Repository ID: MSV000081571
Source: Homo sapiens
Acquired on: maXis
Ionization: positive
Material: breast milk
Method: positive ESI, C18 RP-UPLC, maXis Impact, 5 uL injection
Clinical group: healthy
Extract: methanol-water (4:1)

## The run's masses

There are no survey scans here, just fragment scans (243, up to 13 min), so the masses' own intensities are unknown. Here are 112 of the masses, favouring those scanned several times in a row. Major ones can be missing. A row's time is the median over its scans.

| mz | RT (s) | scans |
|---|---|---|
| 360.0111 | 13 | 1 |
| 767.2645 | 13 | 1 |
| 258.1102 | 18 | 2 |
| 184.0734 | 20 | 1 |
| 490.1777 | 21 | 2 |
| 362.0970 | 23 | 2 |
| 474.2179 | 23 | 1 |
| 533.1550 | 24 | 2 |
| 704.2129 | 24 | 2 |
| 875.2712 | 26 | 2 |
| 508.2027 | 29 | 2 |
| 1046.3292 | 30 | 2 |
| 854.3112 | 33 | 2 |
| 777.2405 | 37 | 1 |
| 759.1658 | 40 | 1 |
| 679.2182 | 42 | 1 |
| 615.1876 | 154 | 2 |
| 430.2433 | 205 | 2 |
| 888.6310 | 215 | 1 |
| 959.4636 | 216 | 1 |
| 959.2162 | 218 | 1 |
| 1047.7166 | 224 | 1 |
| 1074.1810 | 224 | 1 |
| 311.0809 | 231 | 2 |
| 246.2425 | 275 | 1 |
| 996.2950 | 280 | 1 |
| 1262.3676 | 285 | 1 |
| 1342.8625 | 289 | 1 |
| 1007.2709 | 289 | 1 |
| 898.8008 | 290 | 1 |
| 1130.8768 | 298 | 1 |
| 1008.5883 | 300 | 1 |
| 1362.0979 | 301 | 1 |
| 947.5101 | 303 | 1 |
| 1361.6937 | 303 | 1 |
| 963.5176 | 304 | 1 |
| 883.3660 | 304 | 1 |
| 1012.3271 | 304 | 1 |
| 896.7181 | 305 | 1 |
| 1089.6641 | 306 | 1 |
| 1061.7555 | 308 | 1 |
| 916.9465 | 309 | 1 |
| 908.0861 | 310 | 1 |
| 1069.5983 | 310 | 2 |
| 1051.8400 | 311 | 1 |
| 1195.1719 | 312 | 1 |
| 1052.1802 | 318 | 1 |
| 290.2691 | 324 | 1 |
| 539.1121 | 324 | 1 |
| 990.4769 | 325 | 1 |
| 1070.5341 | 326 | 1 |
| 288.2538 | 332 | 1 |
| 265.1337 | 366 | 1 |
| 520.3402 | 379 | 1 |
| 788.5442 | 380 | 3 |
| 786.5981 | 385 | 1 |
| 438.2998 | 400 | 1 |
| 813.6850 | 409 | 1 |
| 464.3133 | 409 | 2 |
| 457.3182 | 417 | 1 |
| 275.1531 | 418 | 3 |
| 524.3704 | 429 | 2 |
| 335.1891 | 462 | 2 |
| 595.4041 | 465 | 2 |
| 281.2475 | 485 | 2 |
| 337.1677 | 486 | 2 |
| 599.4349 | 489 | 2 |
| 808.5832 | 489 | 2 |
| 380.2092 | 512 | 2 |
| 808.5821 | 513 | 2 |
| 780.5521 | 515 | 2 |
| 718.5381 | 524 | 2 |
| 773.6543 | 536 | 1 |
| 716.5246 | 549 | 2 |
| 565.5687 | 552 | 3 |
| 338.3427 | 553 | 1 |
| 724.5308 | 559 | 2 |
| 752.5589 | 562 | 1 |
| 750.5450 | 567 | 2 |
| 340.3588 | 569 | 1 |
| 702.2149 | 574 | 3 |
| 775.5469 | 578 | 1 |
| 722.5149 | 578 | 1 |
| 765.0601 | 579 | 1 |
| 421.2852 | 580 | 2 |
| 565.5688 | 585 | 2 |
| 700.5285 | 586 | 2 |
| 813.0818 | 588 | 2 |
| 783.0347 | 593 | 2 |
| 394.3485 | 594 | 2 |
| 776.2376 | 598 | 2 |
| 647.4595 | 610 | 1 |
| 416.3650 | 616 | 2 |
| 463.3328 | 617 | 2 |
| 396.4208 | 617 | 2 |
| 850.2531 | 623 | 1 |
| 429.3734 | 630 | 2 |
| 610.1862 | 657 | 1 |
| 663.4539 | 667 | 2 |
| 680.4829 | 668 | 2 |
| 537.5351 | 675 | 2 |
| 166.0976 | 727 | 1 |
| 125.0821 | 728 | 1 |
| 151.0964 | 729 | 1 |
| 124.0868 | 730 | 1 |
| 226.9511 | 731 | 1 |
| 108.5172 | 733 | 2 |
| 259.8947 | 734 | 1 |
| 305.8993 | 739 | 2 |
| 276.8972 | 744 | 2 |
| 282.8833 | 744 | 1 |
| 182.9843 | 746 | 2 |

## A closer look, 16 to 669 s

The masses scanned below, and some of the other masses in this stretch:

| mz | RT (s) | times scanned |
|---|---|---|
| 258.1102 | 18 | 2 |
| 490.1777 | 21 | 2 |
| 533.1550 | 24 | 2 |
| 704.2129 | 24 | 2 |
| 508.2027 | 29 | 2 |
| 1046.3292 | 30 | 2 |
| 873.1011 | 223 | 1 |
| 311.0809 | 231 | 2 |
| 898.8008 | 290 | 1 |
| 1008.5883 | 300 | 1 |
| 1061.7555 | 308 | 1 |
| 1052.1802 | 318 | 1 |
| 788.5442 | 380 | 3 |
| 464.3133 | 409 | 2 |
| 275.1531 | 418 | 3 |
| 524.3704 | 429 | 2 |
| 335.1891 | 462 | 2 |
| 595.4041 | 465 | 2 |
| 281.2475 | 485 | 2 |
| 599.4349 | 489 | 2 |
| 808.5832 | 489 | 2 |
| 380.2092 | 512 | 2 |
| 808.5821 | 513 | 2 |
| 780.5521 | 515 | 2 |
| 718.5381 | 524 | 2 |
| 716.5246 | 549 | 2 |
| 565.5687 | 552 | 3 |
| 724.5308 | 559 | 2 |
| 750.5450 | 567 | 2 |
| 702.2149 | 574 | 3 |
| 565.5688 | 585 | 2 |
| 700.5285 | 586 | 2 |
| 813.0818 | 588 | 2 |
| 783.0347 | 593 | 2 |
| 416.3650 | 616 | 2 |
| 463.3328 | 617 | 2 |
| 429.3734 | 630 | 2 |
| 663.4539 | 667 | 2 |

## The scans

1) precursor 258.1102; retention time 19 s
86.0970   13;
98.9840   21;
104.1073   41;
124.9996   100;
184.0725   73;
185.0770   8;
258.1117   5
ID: Losses: C3H6O2 (methyl acetate or propionic acid) to 184.0725. Marker ions: 184.0725 phosphocholine head group, 104.1073 choline. C8H20NO6P, seen as [M+H]+. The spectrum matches Glycero-3-phosphocholine, C[N+](C)(C)CCOP(=O)([O-])OCC(O)CO (MSI level 2).

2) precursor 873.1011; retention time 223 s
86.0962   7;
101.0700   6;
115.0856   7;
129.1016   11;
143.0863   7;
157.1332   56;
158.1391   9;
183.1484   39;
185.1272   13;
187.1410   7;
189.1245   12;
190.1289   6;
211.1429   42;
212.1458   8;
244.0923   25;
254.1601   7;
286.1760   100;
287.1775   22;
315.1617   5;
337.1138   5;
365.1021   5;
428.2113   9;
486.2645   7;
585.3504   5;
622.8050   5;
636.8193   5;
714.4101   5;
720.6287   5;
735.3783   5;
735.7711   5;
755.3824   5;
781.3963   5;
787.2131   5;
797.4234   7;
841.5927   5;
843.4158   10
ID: Fragments with one fitting formula: 143.0863 C11H11+, 86.0962 C5H12N+.

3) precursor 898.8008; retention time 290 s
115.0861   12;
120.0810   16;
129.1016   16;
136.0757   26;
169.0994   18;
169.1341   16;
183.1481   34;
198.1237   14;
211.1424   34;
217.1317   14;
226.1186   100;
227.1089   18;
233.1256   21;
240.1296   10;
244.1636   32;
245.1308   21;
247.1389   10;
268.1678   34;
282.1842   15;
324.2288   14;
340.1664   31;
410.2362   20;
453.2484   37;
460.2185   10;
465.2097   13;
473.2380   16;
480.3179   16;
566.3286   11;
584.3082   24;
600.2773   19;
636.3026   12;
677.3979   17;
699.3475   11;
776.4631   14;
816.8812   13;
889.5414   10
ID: Fragments with one fitting formula: 169.1341 C9H17N2O+, 136.0757 C8H10NO+, 120.0810 C8H10N+, 115.0861 C5H11N2O+. Commonly read as 136.0757 (tyrosine immonium), 120.0810 (phenylalanine immonium), though other structures fit.

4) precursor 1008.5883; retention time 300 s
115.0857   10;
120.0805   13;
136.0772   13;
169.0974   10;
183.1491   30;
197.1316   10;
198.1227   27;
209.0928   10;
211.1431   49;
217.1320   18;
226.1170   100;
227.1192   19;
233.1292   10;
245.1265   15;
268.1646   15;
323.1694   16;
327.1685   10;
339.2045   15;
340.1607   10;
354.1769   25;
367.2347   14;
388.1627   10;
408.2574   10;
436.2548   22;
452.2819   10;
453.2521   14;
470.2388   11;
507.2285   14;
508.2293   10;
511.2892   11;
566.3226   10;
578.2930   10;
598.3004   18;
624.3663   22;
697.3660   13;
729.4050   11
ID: Fragments with one fitting formula: 120.0805 C8H10N+.

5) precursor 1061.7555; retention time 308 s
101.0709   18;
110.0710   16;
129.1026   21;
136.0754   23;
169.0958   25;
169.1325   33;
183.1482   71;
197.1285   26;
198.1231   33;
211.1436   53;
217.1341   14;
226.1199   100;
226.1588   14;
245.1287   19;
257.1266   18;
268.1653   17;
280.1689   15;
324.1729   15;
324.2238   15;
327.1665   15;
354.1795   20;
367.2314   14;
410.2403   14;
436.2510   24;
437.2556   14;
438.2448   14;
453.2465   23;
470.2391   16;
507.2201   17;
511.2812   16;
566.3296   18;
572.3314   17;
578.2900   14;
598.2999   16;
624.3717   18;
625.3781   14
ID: Fragments with one fitting formula: 129.1026 C6H13N2O+, 110.0710 C5H8N3+, 101.0709 C4H9N2O+. Commonly read as 110.0710 (histidine immonium), though other structures fit.

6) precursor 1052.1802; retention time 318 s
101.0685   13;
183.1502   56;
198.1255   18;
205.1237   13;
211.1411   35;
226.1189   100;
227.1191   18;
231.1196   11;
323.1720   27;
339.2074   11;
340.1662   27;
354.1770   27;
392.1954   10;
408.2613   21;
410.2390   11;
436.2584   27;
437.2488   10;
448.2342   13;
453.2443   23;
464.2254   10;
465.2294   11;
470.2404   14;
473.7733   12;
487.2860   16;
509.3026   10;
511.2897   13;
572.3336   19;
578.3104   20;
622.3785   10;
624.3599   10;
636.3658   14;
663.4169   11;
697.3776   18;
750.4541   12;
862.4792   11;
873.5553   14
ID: No confident match or formula.

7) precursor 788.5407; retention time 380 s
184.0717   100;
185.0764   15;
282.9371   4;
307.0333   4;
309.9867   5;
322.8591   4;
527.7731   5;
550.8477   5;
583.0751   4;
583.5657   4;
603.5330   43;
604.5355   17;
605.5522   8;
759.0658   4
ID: Level 3: PS 36:2 | C42H78NO10P | [M+H]+.

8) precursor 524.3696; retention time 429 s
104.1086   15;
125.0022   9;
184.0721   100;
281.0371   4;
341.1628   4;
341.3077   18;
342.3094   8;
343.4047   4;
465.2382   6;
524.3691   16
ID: Ion formula C26H55NO7P+; adduct and structure open. (p = 0.97)

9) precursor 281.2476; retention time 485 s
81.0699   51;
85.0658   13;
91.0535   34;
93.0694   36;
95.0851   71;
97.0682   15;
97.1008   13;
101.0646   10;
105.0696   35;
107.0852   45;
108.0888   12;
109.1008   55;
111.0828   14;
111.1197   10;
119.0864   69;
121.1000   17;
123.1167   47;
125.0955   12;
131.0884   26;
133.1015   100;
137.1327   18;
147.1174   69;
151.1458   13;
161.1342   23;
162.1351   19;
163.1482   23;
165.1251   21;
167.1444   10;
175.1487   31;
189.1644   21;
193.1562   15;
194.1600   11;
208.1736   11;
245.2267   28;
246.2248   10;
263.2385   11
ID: Fragments: 133.1015 C10H13+, 95.0851 C7H11+. Ion formula C18H33O2+; adduct and structure open. (p = 1.00) Likely class: Fatty Acyls.

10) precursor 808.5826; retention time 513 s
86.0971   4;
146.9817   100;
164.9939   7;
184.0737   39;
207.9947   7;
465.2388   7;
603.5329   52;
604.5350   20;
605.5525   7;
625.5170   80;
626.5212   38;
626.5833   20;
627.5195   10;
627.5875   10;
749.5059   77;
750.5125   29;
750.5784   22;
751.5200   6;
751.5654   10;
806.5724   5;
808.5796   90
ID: Tentative: PC 36:2 (C44H84NO8P, [M+Na]+). Only the total of carbons and double bonds is known.

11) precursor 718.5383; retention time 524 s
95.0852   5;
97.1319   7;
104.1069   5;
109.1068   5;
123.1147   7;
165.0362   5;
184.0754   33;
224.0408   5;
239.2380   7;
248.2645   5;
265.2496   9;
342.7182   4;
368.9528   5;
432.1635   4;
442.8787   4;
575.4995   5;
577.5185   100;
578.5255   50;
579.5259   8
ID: Fragments: 578.5255 C33H73NO4P+, 577.5185 C37H69O4+, 239.2380 C16H31O+, 184.0754 C12H10NO+, 104.1069 C5H14NO+, 95.0852 C7H11+. Ion formula C39H77NO8P+; adduct and structure open. (p = 1.00)

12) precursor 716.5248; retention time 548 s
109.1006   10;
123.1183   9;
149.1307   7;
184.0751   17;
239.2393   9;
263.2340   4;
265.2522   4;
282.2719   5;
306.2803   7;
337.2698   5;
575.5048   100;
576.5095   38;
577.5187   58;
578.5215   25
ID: Fragments: 577.5187 C37H69O4+, 575.5048 C37H67O4+, 306.2803 C20H36NO+, 265.2522 C18H33O+, 184.0751 C12H10NO+, 109.1006 C8H13+. Ion formula C39H75NO8P+; adduct and structure open. (p = 1.00)

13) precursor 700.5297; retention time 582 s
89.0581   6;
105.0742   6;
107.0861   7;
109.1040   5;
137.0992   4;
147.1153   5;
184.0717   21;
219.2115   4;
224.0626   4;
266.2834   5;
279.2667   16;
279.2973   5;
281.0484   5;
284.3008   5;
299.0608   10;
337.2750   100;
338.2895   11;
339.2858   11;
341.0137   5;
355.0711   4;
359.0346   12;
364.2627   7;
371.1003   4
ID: Ion formula C39H75NO7P+; adduct and structure open. (p = 0.99)

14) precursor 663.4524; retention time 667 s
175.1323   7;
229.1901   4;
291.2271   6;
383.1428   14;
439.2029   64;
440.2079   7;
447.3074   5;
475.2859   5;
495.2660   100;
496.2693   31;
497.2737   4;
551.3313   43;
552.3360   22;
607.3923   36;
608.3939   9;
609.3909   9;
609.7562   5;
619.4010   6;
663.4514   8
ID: Putatively Tris(2,4-di-tert-butylphenyl)phosphate (C42H63O4P, [M+H]+): CC(C)(C)c1ccc(OP(=O)(Oc2ccc(C(C)(C)C)cc2C(C)(C)C)Oc2ccc(C(C)(C)C)cc2C(C)(C)C)c(C(C)(C)C)c1 Regioisomers cannot be ruled out by MS2.

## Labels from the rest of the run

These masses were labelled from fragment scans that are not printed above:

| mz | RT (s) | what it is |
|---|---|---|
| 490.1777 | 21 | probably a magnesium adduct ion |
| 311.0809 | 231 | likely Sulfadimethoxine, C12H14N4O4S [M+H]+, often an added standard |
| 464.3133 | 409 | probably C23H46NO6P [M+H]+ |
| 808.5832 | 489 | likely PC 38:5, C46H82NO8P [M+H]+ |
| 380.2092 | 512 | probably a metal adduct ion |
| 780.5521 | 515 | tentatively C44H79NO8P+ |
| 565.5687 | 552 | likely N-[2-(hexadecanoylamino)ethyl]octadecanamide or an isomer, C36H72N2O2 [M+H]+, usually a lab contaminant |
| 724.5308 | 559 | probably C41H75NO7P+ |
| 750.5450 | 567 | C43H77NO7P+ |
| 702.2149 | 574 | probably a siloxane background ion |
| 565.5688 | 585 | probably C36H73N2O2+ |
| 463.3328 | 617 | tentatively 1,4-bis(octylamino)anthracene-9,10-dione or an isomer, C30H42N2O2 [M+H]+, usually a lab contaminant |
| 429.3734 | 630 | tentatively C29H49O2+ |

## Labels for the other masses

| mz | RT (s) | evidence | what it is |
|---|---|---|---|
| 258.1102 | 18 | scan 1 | putatively Glycero-3-phosphocholine, C8H20NO6P [M+H]+ |
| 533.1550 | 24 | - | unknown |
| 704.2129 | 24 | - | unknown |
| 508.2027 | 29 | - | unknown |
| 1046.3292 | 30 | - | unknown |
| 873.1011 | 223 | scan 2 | unknown |
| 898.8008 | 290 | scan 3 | unknown |
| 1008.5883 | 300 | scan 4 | unknown |
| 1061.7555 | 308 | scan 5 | unknown |
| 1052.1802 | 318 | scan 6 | unknown |
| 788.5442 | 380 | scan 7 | PS 36:2, C42H78NO10P [M+H]+ |
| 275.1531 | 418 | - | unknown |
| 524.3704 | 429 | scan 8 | C26H55NO7P+ |
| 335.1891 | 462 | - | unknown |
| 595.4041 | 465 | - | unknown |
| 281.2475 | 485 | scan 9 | C18H33O2+ |
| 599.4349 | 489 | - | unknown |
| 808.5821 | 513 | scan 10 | tentatively PC 36:2 or an isomer, C44H84NO8P [M+Na]+ |
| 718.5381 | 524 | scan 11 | C39H77NO8P+ |
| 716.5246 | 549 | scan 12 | C39H75NO8P+ |
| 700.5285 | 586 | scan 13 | C39H75NO7P+ |
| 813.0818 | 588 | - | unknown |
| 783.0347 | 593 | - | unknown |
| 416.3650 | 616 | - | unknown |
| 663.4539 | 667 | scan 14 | putatively Tris(2,4-di-tert-butylphenyl)phosphate, C42H63O4P [M+H]+, usually a lab contaminant |